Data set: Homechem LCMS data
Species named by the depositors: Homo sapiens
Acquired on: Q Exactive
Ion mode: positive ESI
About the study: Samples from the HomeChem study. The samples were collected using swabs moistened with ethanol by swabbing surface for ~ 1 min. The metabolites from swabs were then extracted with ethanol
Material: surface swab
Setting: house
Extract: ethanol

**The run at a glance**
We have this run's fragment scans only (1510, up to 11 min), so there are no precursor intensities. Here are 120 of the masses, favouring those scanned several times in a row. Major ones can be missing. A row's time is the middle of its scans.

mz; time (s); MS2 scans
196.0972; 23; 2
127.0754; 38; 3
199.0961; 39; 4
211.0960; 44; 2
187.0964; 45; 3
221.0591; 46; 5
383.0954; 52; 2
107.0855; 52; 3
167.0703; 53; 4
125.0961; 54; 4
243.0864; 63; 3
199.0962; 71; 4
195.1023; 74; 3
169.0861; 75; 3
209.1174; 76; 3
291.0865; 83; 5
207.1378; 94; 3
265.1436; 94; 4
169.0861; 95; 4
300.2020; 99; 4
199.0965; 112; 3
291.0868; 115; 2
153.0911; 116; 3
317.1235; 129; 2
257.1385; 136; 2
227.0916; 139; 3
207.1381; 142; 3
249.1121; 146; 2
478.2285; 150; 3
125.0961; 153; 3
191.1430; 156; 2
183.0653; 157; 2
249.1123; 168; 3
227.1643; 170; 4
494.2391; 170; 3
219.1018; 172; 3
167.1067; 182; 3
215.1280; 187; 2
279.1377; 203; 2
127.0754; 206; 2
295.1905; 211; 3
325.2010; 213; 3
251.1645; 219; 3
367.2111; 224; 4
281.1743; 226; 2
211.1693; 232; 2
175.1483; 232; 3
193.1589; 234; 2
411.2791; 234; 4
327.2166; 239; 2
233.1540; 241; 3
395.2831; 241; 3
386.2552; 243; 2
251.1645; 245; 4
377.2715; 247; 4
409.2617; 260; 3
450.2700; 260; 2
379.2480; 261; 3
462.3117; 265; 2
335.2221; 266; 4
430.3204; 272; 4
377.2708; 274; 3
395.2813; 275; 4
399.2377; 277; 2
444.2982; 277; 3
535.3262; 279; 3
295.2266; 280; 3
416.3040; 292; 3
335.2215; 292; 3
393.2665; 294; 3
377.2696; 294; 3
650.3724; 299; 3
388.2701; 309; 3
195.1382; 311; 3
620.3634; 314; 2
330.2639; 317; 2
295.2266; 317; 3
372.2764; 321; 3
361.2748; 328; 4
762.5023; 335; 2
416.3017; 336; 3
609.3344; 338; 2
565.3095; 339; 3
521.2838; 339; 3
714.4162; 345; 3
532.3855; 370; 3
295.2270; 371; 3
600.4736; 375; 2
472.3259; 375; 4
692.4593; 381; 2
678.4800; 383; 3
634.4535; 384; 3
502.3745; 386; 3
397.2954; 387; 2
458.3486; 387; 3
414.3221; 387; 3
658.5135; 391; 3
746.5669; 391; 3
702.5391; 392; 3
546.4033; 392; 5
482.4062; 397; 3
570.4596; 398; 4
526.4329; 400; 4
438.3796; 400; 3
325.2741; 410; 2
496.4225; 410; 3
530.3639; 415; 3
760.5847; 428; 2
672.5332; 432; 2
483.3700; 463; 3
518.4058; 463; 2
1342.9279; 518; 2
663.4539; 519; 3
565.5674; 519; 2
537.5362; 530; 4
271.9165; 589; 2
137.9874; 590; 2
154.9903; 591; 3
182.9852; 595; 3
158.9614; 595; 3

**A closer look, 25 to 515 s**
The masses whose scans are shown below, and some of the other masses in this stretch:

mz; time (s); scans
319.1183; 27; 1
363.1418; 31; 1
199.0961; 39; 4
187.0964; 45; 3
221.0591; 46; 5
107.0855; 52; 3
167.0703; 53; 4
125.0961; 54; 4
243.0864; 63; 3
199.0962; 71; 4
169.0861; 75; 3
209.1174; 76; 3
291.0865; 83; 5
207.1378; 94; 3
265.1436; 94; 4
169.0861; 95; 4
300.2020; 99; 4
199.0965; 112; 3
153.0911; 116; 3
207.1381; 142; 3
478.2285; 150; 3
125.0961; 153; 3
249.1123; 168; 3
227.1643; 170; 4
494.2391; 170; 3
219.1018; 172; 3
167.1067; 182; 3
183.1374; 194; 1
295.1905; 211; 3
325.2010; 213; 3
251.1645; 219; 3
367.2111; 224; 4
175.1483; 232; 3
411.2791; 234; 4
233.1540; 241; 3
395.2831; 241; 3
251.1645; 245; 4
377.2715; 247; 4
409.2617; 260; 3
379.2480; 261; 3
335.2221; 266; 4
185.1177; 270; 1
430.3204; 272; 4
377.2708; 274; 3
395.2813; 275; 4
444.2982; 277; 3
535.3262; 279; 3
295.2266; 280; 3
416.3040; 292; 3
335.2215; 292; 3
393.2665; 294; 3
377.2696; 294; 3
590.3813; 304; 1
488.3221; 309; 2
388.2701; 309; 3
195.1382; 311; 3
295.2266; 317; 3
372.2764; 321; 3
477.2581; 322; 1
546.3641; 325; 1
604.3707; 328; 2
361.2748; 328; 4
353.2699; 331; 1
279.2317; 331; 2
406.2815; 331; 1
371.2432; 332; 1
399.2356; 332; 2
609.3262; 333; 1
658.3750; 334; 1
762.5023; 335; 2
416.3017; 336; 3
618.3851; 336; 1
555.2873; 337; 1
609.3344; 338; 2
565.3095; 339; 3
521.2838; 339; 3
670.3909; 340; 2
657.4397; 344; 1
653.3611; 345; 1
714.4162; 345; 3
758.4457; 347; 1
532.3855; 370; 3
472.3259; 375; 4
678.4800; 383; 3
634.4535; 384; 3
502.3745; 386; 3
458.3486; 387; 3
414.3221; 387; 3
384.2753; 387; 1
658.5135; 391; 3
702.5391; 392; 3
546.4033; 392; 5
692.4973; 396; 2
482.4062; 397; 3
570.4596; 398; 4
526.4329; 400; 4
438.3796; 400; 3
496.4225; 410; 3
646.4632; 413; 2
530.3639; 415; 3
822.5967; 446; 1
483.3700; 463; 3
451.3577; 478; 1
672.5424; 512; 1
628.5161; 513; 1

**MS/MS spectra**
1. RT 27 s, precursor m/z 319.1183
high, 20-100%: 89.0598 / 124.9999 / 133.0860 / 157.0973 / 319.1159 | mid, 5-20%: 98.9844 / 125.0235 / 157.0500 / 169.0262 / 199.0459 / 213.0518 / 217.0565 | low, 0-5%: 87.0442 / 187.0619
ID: Small ions: 157.0973 C7H13N2O2+, 133.0860 C6H13O3+, 125.0235 C6H5O3+, 89.0598 C4H9O2+. Often a marker: 133.0860 (polyethylene glycol unit), 89.0598 (polyethylene glycol unit); isomers are possible.

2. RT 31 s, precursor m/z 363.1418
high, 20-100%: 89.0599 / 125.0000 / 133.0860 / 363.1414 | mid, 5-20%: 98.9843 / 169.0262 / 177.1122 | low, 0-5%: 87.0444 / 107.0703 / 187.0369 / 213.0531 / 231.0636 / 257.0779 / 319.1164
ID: [M+H]+ of C12H27O10P; best candidate, uncertain: hexaethylene glycol monophosphate, O=P(O)(O)OCCOCCOCCOCCOCCOCCO. Class: Organic phosphoric acids and derivatives.
Peak formulas, by exact mass: 89.0599 = C4H9O2+ | 98.9843 = H4O4P+ | 125.0000 = C2H6O4P+ | 133.0860 = C6H13O3+ | 169.0262 = C4H10O5P+ | 177.1122 = C8H17O4+ | 213.0531 = C6H14O6P+ | 363.1414 = C12H28O10P+ (precursor)
Chance of each structure for C12H27O10P [M+H]+: hexaethylene glycol monophosphate, O=P(O)(O)OCCOCCOCCOCCOCCOCCO: 0.65 | bis[2-[2-(2-hydroxyethoxy)ethoxy]ethyl] hydrogen phosphate, O=P(O)(OCCOCCOCCO)OCCOCCOCCO: 0.11 | other: 0.24

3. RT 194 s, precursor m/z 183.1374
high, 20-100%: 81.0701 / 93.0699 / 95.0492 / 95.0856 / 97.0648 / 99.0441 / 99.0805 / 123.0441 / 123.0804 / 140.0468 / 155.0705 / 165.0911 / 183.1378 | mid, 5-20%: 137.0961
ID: Composition C11H19O2+; not identified further.
Peak formulas, by exact mass: 81.0701 = C6H9+ | 93.0699 = C7H9+ | 95.0492 = C6H7O+ | 95.0856 = C7H11+ | 97.0648 = C6H9O+ | 99.0441 = C5H7O2+ | 99.0805 = C6H11O+ | 137.0961 = C9H13O+ | 183.1378 = C11H19O2+ (precursor)

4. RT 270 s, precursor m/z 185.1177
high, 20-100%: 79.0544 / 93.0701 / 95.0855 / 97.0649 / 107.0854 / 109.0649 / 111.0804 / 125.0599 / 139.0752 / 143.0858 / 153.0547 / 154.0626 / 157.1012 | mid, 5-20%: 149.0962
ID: C10H17O3+; most likely C10H16O3 as [M+H]+. No structure assigned.
Peak formulas, by exact mass: 79.0544 = C6H7+ | 93.0701 = C7H9+ | 95.0855 = C7H11+ | 97.0649 = C6H9O+ | 107.0854 = C8H11+ | 109.0649 = C7H9O+ | 111.0804 = C7H11O+ | 125.0599 = C7H9O2+ | 139.0752 = C8H11O2+ | 149.0962 = C10H13O+

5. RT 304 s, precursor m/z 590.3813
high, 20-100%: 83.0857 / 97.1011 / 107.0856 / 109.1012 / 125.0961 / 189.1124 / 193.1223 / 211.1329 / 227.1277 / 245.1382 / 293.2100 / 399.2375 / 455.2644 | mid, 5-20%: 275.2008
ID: Ranked ion formulas (unconfirmed): C30H57NO8P+, score 0.41; C32H52N3O7+, score 0.09. Small ions: 109.1012 C8H13+, 107.0856 C8H11+, 97.1011 C7H13+, 83.0857 C6H11+.

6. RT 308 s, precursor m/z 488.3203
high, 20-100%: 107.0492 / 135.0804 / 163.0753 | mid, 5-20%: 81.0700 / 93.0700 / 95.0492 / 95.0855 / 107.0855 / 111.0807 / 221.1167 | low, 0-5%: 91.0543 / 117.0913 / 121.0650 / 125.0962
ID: Ion formula probably C23H47NNaO8+. This ion alone may not settle the call.
Peak formulas, by exact mass: 81.0700 = C6H9+ | 91.0543 = C7H7+ | 93.0700 = C7H9+ | 95.0492 = C6H7O+ | 95.0855 = C7H11+ | 107.0492 = C7H7O+ | 107.0855 = C8H11+ | 111.0807 = C7H11O+ | 117.0913 = C6H13O2+ | 121.0650 = C8H9O+ | 163.0753 = C10H11O2+ | 221.1167 = C13H17O3+

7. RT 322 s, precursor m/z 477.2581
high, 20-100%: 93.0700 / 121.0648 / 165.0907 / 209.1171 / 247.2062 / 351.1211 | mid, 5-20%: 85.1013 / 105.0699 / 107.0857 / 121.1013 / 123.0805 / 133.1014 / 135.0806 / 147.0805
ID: Small ions: 133.1014 C10H13+, 121.0648 C8H9O+, 107.0857 C8H11+, 105.0699 C8H9+, 93.0700 C7H9+, 85.1013 C6H13+.

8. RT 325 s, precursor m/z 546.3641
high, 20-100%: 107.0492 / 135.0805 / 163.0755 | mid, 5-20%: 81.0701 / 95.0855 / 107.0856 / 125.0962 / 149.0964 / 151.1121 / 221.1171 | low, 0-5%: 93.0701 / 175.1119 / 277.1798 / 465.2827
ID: Ion formula probably C28H52NO9+. This scan alone may not settle the call.
Peak formulas, by exact mass: 81.0701 = C6H9+ | 93.0701 = C7H9+ | 95.0855 = C7H11+ | 107.0492 = C7H7O+ | 107.0856 = C8H11+ | 149.0964 = C10H13O+ | 151.1121 = C10H15O+ | 163.0755 = C10H11O2+ | 175.1119 = C12H15O+ | 221.1171 = C13H17O3+ | 277.1798 = C17H25O3+
Chance of each structure for C28H48O9 [M+NH4]+: CC(=CC(=O)OCCCCCCCCCCC(=O)O)CC1OCC(CC2OC2C(C)C(C)O)C(O)C1O: 0.24 | other: 0.76

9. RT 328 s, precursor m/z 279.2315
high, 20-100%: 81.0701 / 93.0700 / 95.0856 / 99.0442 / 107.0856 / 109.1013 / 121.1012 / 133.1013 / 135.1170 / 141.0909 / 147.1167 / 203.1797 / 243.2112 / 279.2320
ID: Composition C18H31O2+; not identified further. Class: Fatty Acyls.
Peak formulas, by exact mass: 81.0701 = C6H9+ | 93.0700 = C7H9+ | 95.0856 = C7H11+ | 99.0442 = C5H7O2+ | 107.0856 = C8H11+ | 109.1013 = C8H13+ | 133.1013 = C10H13+ | 135.1170 = C10H15+ | 141.0909 = C8H13O2+ | 147.1167 = C11H15+ | 203.1797 = C15H23+ | 243.2112 = C18H27+ | 279.2320 = C18H31O2+ (precursor)

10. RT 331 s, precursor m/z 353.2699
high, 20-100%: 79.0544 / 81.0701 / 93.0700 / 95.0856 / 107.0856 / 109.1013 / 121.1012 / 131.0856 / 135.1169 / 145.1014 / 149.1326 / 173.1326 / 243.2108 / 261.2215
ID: A weak lead: MG 18:3, C21H36O4, [M+H]+.
Peak formulas, by exact mass: 79.0544 = C6H7+ | 81.0701 = C6H9+ | 93.0700 = C7H9+ | 95.0856 = C7H11+ | 107.0856 = C8H11+ | 109.1013 = C8H13+ | 131.0856 = C10H11+ | 135.1169 = C10H15+ | 145.1014 = C11H13+ | 149.1326 = C11H17+ | 173.1326 = C13H17+ | 243.2108 = C18H27+ | 261.2215 = C18H29O+

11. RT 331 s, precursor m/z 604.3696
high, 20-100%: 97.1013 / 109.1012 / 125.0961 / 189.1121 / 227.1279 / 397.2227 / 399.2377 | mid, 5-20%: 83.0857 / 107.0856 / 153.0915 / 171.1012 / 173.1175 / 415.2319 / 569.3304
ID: Ion formula probably C30H54NO11+.
Peak formulas, by exact mass: 83.0857 = C6H11+ | 97.1013 = C7H13+ | 107.0856 = C8H11+ | 109.1012 = C8H13+ | 153.0915 = C9H13O2+ | 171.1012 = C9H15O3+ | 173.1175 = C9H17O3+ | 189.1121 = C9H17O4+ | 227.1279 = C12H19O4+ | 397.2227 = C21H33O7+ | 399.2377 = C21H35O7+ | 415.2319 = C21H35O8+ | 569.3304 = C30H49O10+

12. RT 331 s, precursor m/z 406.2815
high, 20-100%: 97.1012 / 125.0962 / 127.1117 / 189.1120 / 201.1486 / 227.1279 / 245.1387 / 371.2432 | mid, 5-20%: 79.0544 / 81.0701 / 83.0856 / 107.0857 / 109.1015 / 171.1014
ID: Ion formula probably C20H40NO7+.
Peak formulas, by exact mass: 79.0544 = C6H7+ | 81.0701 = C6H9+ | 83.0856 = C6H11+ | 97.1012 = C7H13+ | 107.0857 = C8H11+ | 109.1015 = C8H13+ | 127.1117 = C8H15O+ | 171.1014 = C9H15O3+ | 189.1120 = C9H17O4+ | 201.1486 = C11H21O3+ | 245.1387 = C12H21O5+ | 371.2432 = C20H35O6+

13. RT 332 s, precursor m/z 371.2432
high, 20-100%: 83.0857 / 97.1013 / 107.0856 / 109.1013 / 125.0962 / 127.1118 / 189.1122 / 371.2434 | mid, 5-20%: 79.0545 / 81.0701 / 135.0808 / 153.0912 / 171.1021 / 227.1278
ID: C20H35O6+; most likely C20H34O6 as [M+H]+. No structure assigned.
Peak formulas, by exact mass: 79.0545 = C6H7+ | 81.0701 = C6H9+ | 83.0857 = C6H11+ | 97.1013 = C7H13+ | 107.0856 = C8H11+ | 109.1013 = C8H13+ | 127.1118 = C8H15O+ | 153.0912 = C9H13O2+ | 171.1021 = C9H15O3+ | 189.1122 = C9H17O4+ | 227.1278 = C12H19O4+ | 371.2434 = C20H35O6+ (precursor)

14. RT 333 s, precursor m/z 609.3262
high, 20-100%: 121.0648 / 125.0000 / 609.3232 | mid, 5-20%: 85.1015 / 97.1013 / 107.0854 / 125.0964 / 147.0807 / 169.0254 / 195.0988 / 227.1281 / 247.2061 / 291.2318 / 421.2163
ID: Ion formula probably C30H50NaO11+.
Peak formulas, by exact mass: 85.1015 = C6H13+ | 97.1013 = C7H13+ | 107.0854 = C8H11+ | 121.0648 = C8H9O+ | 147.0807 = C10H11O+ | 169.0254 = C9H6NaO2+ | 195.0988 = C9H16NaO3+ | 227.1281 = C12H19O4+ | 247.2061 = C17H27O+ | 291.2318 = C19H31O2+ | 609.3232 = C30H50NaO11+ (precursor)

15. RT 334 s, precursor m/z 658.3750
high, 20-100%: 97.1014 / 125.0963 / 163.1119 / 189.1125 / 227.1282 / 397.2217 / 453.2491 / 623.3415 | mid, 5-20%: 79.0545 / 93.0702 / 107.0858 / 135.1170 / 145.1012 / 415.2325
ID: Small ions: 163.1119 C11H15O+, 145.1012 C11H13+, 135.1170 C10H15+, 107.0858 C8H11+, 97.1014 C7H13+, 93.0702 C7H9+, 79.0545 C6H7+.

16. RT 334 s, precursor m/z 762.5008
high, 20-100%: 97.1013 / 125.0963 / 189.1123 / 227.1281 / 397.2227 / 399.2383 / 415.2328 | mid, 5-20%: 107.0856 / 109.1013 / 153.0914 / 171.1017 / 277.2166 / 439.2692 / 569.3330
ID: C39H72NO13+; most likely C39H68O13 as [M+NH4]+. No structure assigned.
Peak formulas, by exact mass: 97.1013 = C7H13+ | 107.0856 = C8H11+ | 109.1013 = C8H13+ | 153.0914 = C9H13O2+ | 171.1017 = C9H15O3+ | 189.1123 = C9H17O4+ | 227.1281 = C12H19O4+ | 277.2166 = C18H29O2+ | 397.2227 = C21H33O7+ | 399.2383 = C21H35O7+ | 415.2328 = C21H35O8+ | 439.2692 = C24H39O7+

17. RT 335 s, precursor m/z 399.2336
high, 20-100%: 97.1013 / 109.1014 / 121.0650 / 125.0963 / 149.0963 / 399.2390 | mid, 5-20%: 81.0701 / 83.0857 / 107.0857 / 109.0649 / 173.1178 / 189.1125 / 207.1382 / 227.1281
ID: Small ions: 173.1178 C9H17O3+, 149.0963 C10H13O+, 121.0650 C8H9O+, 109.1014 C8H13+, 109.0649 C7H9O+, 107.0857 C8H11+, 97.1013 C7H13+, 83.0857 C6H11+, 81.0701 C6H9+.

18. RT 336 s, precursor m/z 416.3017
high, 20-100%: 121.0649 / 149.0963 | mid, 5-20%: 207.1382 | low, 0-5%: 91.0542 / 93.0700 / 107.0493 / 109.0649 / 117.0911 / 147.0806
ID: Ion formula probably C22H42NO6+.
Peak formulas, by exact mass: 121.0649 = C8H9O+ | 149.0963 = C10H13O+ | 207.1382 = C13H19O2+

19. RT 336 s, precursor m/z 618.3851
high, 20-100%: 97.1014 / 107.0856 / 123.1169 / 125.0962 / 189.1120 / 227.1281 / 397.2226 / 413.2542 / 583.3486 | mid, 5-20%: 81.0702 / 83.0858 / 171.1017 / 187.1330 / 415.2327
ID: Ion formula probably C31H56NO11+.
Peak formulas, by exact mass: 81.0702 = C6H9+ | 83.0858 = C6H11+ | 97.1014 = C7H13+ | 107.0856 = C8H11+ | 123.1169 = C9H15+ | 171.1017 = C9H15O3+ | 187.1330 = C10H19O3+ | 189.1120 = C9H17O4+ | 227.1281 = C12H19O4+ | 397.2226 = C21H33O7+ | 413.2542 = C22H37O7+ | 415.2327 = C21H35O8+ | 583.3486 = C31H51O10+

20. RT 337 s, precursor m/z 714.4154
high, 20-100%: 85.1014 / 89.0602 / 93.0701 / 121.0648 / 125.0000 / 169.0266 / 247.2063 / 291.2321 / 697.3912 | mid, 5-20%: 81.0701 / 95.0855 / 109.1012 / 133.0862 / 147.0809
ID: Ranked ion formulas (unconfirmed): C33H61N3NaO12+, score 0.10. Precursor loses NH3 to 697.3912. Small ions: 133.0862 C6H13O3+, 121.0648 C8H9O+, 109.1012 C8H13+, 95.0855 C7H11+, 93.0701 C7H9+, 89.0602 C4H9O2+, 85.1014 C6H13+, 81.0701 C6H9+. Often a marker: 133.0862 (polyethylene glycol unit), 89.0602 (polyethylene glycol unit); isomers are possible.

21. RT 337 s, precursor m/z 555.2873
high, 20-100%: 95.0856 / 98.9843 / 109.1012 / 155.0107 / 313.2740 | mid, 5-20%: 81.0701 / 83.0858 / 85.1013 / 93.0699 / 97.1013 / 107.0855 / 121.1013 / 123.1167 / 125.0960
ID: Ranked ion formulas (unconfirmed): C32H44O6P+, score 0.34. Small ions: 123.1167 C9H15+, 109.1012 C8H13+, 107.0855 C8H11+, 97.1013 C7H13+, 95.0856 C7H11+, 93.0699 C7H9+, 85.1013 C6H13+, 83.0858 C6H11+, 81.0701 C6H9+.

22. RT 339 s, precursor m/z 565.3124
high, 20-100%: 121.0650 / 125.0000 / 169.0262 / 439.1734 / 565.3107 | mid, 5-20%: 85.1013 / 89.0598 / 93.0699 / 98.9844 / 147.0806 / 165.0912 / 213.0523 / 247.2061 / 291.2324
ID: Ion formula probably C27H50O10P+.
Peak formulas, by exact mass: 85.1013 = C6H13+ | 89.0598 = C4H9O2+ | 93.0699 = C7H9+ | 98.9844 = H4O4P+ | 121.0650 = C8H9O+ | 125.0000 = C2H6O4P+ | 147.0806 = C10H11O+ | 165.0912 = C10H13O2+ | 169.0262 = C4H10O5P+ | 213.0523 = C6H14O6P+ | 247.2061 = C17H27O+ | 291.2324 = C19H31O2+ | 439.1734 = C18H32O10P+ | 565.3107 = C27H50O10P+ (precursor)
Chance of each structure for C27H49O10P [M+H]+: CCCCCCCCCc1ccccc1OCCOCCOCCOCCOCCOCCOP(=O)(O)O: 0.10 | CCCCCCCCCc1ccc(OCCOCCOCCOCCOCCOCCOP(=O)(O)O)cc1: 0.05 | other: 0.85

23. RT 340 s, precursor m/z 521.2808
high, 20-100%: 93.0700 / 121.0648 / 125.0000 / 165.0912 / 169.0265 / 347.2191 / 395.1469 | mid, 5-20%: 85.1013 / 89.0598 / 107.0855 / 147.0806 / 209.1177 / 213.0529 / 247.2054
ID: Small ions: 121.0648 C8H9O+, 107.0855 C8H11+, 93.0700 C7H9+, 89.0598 C4H9O2+, 85.1013 C6H13+.

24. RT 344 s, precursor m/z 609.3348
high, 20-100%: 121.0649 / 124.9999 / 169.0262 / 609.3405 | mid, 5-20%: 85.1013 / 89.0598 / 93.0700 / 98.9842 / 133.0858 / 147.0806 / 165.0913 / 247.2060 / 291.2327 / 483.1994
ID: Ranked ion formulas (unconfirmed): C36H50O6P+, score 0.33. Small ions: 121.0649 C8H9O+, 93.0700 C7H9+, 89.0598 C4H9O2+, 85.1013 C6H13+. Often a marker: 89.0598 (polyethylene glycol unit); isomers are possible.

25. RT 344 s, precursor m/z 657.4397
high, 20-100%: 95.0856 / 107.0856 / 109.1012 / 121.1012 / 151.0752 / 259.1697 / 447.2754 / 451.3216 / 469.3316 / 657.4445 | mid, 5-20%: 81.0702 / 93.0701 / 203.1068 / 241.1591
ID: Ranked ion formulas (unconfirmed): C39H61O8+, score 0.17. Small ions: 109.1012 C8H13+, 107.0856 C8H11+, 95.0856 C7H11+, 93.0701 C7H9+, 81.0702 C6H9+.

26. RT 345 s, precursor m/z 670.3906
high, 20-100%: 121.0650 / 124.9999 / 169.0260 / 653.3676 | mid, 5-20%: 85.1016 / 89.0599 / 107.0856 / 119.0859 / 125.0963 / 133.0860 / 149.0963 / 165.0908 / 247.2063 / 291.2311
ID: Ranked ion formulas (unconfirmed): C36H57NNaO9+, score 0.16. Small ions: 149.0963 C10H13O+, 133.0860 C6H13O3+, 121.0650 C8H9O+, 119.0859 C9H11+, 107.0856 C8H11+, 89.0599 C4H9O2+, 85.1016 C6H13+. Often a marker: 89.0599 (polyethylene glycol unit); isomers are possible.

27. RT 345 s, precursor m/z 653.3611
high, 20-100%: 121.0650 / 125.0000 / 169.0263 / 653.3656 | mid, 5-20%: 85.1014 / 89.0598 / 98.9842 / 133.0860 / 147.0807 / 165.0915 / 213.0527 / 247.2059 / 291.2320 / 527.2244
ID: Small ions: 133.0860 C6H13O3+, 121.0650 C8H9O+, 89.0598 C4H9O2+, 85.1014 C6H13+. Often a marker: 89.0598 (polyethylene glycol unit); isomers are possible.

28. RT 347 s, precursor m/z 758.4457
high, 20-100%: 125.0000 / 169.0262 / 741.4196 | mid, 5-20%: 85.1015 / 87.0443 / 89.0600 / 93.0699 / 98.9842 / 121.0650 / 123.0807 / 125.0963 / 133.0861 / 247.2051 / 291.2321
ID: Tentatively CCCCCCCCCc1ccc(OCCOCCOCCOCCOCCOCCOCCOCCOCCOCCOP(=O)(O)O)cc1 or a related isomer (C35H65O14P, [M+NH4]+).
Peak formulas, by exact mass: 85.1015 = C6H13+ | 87.0443 = C4H7O2+ | 89.0600 = C4H9O2+ | 93.0699 = C7H9+ | 98.9842 = H4O4P+ | 121.0650 = C8H9O+ | 125.0000 = C2H6O4P+ | 133.0861 = C6H13O3+ | 169.0262 = C4H10O5P+ | 247.2051 = C17H27O+ | 291.2321 = C19H31O2+ | 741.4196 = C35H66O14P+
Chance of each structure for C35H65O14P [M+NH4]+: CCCCCCCCCc1ccc(OCCOCCOCCOCCOCCOCCOCCOCCOCCOCCOP(=O)(O)O)cc1: 0.32 | CCCCCCCCCc1ccccc1OCCOCCOCCOCCOCCOCCOCCOCCOCCOCCOP(=O)(O)O: 0.11 | other: 0.57

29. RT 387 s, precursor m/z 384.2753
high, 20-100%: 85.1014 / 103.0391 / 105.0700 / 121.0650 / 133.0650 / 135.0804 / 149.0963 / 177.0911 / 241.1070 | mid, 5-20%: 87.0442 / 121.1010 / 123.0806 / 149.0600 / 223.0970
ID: C21H38NO5+; most likely C21H34O5 as [M+NH4]+. No structure assigned.
Peak formulas, by exact mass: 85.1014 = C6H13+ | 87.0442 = C4H7O2+ | 103.0391 = C4H7O3+ | 105.0700 = C8H9+ | 121.0650 = C8H9O+ | 133.0650 = C9H9O+ | 149.0600 = C9H9O2+ | 149.0963 = C10H13O+ | 177.0911 = C11H13O2+ | 241.1070 = C12H17O5+

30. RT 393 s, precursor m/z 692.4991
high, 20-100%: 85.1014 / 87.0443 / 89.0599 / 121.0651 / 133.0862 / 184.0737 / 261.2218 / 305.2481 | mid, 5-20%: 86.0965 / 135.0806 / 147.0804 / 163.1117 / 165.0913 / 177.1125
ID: Small ions: 133.0862 C6H13O3+, 121.0651 C8H9O+, 89.0599 C4H9O2+, 87.0443 C4H7O2+, 86.0965 C5H12N+, 85.1014 C6H13+. Often a marker: 133.0862 (polyethylene glycol unit), 89.0599 (polyethylene glycol unit); isomers are possible.

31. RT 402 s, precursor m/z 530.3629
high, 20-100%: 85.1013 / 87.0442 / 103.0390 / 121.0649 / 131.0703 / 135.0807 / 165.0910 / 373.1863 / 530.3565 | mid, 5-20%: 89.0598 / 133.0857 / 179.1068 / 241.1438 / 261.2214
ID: Small ions: 131.0703 C6H11O3+, 121.0649 C8H9O+, 103.0390 C4H7O3+, 89.0598 C4H9O2+, 87.0442 C4H7O2+, 85.1013 C6H13+. Often a marker: 89.0598 (polyethylene glycol unit); isomers are possible.

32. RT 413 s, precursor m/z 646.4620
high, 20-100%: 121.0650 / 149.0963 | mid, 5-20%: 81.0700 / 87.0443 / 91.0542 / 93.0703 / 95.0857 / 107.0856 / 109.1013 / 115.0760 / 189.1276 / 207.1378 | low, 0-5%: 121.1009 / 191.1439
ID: Ranked ion formulas (unconfirmed): C45H60NO2+, score 0.49. Small ions: 149.0963 C10H13O+, 121.0650 C8H9O+, 115.0760 C6H11O2+, 109.1013 C8H13+, 107.0856 C8H11+, 95.0857 C7H11+, 93.0703 C7H9+, 91.0542 C7H7+, 87.0443 C4H7O2+, 81.0700 C6H9+.

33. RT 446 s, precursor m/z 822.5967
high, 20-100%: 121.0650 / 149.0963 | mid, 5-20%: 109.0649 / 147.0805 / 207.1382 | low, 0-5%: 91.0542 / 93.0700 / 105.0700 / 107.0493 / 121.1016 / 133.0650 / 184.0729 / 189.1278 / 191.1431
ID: Small ions: 149.0963 C10H13O+, 121.0650 C8H9O+, 109.0649 C7H9O+.

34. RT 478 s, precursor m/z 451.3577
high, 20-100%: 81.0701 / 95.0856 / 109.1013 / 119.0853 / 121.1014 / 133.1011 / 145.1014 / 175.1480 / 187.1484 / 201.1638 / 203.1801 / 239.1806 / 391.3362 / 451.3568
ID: C31H48O3, seen as [M+H-H2O]+. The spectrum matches methyl betulonate, C=C(C)C1CCC2(C(=O)OC)CCC3(C)C(CCC4C5(C)CCC(=O)C(C)(C)C5CCC43C)C12 (MSI level 2). Belongs to Prenol lipids.
Peak formulas, by exact mass: 81.0701 = C6H9+ | 95.0856 = C7H11+ | 109.1013 = C8H13+ | 119.0853 = C9H11+ | 133.1011 = C10H13+ | 145.1014 = C11H13+ | 175.1480 = C13H19+ | 187.1484 = C14H19+ | 201.1638 = C15H21+ | 203.1801 = C15H23+ | 239.1806 = C18H23+ | 391.3362 = C29H43+ | 451.3568 = C31H47O2+ (precursor)

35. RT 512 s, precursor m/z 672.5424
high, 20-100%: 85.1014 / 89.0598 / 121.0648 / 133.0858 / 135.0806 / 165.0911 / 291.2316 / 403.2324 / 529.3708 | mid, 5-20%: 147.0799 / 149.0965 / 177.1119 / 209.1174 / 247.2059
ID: Tentatively CCCCCCCCCCCCCCCCCCc1ccc(OCCOCCOCCOCCOCCOCCOCCO)cc1 or a related isomer (C38H70O8, [M+NH4]+).
Peak formulas, by exact mass: 85.1014 = C6H13+ | 121.0648 = C8H9O+ | 147.0799 = C10H11O+ | 149.0965 = C10H13O+ | 165.0911 = C10H13O2+ | 209.1174 = C12H17O3+ | 247.2059 = C17H27O+ | 291.2316 = C19H31O2+ | 403.2324 = C20H35O8+
Chance of each structure for C38H70O8 [M+NH4]+: CCCCCCCCCCCCCCCCCCc1ccc(OCCOCCOCCOCCOCCOCCOCCO)cc1: 0.23 | CCCCCCCCCOCCOCCOCCOCCOCCOCCOCCOc1ccc(CCCCCCCCC)cc1 (in silico): 0.03 | other: 0.74

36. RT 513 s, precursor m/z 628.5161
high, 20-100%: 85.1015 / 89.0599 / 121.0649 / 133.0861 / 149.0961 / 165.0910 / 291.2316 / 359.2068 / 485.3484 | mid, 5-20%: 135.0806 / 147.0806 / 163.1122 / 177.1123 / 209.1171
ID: Tentatively CCCCCCCCCCCCCCCCCCc1ccc(OCCOCCOCCOCCOCCOCCO)cc1 or a related isomer (C36H66O7, [M+NH4]+).
Peak formulas, by exact mass: 85.1015 = C6H13+ | 121.0649 = C8H9O+ | 147.0806 = C10H11O+ | 149.0961 = C10H13O+ | 163.1122 = C11H15O+ | 165.0910 = C10H13O2+ | 209.1171 = C12H17O3+ | 291.2316 = C19H31O2+ | 359.2068 = C18H31O7+ | 485.3484 = C27H49O7+
Chance of each structure for C36H66O7 [M+NH4]+: CCCCCCCCCCCCCCCCCCc1ccc(OCCOCCOCCOCCOCCOCCO)cc1: 0.32 | other: 0.68

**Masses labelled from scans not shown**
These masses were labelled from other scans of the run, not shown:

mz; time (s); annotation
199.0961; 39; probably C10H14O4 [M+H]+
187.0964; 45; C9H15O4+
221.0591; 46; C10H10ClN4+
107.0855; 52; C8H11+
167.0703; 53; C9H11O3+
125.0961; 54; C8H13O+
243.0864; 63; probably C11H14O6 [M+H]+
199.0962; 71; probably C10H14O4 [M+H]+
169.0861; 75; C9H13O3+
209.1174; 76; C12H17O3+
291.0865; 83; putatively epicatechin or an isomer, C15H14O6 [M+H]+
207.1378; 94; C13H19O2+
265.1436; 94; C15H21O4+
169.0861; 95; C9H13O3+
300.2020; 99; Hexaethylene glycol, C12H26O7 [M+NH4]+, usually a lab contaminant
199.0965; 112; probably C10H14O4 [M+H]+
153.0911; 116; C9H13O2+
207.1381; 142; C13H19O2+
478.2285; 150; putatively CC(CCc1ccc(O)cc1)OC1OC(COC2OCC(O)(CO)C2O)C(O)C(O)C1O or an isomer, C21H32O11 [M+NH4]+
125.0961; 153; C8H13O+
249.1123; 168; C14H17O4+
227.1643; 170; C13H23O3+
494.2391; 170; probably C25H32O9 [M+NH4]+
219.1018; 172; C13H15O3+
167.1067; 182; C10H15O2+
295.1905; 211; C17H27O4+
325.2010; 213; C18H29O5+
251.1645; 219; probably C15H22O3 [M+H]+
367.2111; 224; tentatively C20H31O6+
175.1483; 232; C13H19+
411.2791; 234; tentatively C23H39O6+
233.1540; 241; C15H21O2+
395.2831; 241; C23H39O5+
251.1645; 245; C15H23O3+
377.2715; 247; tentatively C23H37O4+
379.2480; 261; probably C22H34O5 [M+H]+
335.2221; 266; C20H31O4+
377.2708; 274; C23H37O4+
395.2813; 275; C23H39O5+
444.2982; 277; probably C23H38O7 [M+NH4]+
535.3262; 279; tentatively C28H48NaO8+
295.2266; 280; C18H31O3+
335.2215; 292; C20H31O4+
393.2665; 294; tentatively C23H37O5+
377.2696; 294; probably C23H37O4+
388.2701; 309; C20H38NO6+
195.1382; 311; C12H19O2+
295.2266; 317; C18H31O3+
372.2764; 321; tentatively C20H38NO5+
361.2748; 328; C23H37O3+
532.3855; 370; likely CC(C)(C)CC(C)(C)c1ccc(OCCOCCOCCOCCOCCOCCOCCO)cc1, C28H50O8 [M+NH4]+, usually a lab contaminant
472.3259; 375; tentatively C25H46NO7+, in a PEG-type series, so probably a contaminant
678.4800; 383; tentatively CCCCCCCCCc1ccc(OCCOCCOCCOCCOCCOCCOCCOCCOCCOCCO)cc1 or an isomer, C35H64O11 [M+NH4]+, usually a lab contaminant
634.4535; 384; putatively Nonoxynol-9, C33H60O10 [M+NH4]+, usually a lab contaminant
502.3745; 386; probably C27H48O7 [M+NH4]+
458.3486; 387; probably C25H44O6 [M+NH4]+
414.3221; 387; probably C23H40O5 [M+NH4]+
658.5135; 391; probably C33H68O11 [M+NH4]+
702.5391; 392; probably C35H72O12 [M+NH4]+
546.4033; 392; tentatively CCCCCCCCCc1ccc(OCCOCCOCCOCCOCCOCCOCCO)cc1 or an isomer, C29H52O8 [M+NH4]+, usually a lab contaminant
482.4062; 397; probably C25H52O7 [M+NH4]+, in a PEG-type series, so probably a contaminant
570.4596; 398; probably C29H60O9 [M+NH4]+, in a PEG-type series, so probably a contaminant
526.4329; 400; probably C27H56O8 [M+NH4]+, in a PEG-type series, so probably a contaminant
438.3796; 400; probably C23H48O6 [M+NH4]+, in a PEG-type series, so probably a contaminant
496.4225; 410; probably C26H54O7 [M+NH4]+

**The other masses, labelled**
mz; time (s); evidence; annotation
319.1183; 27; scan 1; unlabelled
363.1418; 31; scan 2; tentatively hexaethylene glycol monophosphate, C12H27O10P [M+H]+, usually a lab contaminant
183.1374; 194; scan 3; C11H19O2+
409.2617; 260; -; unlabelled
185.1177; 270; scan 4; probably C10H16O3 [M+H]+
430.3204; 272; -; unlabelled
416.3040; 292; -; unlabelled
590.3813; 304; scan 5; unlabelled
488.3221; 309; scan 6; tentatively C23H47NNaO8+
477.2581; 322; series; probably an ethoxylated polymer, in a series 44.026 Da apart in neutral mass
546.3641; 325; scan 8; tentatively C28H52NO9+
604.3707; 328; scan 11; tentatively C30H54NO11+
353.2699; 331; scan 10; tentatively MG 18:3, C21H36O4 [M+H]+
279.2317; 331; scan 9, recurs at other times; C18H31O2+ (perhaps background, or a peak's tail)
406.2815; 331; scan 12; tentatively C20H40NO7+
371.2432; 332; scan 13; probably C20H34O6 [M+H]+
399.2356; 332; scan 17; unlabelled
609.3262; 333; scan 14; tentatively C30H50NaO11+
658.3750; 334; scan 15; unlabelled
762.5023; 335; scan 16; probably C39H68O13 [M+NH4]+
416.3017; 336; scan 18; tentatively C22H42NO6+
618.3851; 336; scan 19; tentatively C31H56NO11+
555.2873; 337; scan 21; unlabelled
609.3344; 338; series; probably an ethoxylated polymer, in a series 44.026 Da apart in neutral mass
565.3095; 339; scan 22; tentatively C27H50O10P+, in a PEG-type series, so probably a contaminant
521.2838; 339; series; probably an ethoxylated polymer, in a series 44.026 Da apart in neutral mass
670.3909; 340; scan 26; unlabelled
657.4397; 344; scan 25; unlabelled
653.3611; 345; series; probably an ethoxylated polymer, in a series 44.026 Da apart in neutral mass
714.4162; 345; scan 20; unlabelled
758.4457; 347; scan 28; tentatively CCCCCCCCCc1ccc(OCCOCCOCCOCCOCCOCCOCCOCCOCCOCCOP(=O)(O)O)cc1 or an isomer, C35H65O14P [M+NH4]+, usually a lab contaminant
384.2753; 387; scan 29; probably C21H34O5 [M+NH4]+, in a PEG-type series, so probably a contaminant
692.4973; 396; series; probably an ethoxylated polymer, in a series 44.026 Da apart in neutral mass
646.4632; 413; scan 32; unlabelled
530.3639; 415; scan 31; unlabelled
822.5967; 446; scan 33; unlabelled
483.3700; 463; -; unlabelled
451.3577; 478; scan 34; putatively methyl betulonate, C31H48O3 [M+H-H2O]+
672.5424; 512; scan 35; tentatively CCCCCCCCCCCCCCCCCCc1ccc(OCCOCCOCCOCCOCCOCCOCCO)cc1 or an isomer, C38H70O8 [M+NH4]+, usually a lab contaminant
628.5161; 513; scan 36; tentatively CCCCCCCCCCCCCCCCCCc1ccc(OCCOCCOCCOCCOCCOCCO)cc1 or an isomer, C36H66O7 [M+NH4]+, usually a lab contaminant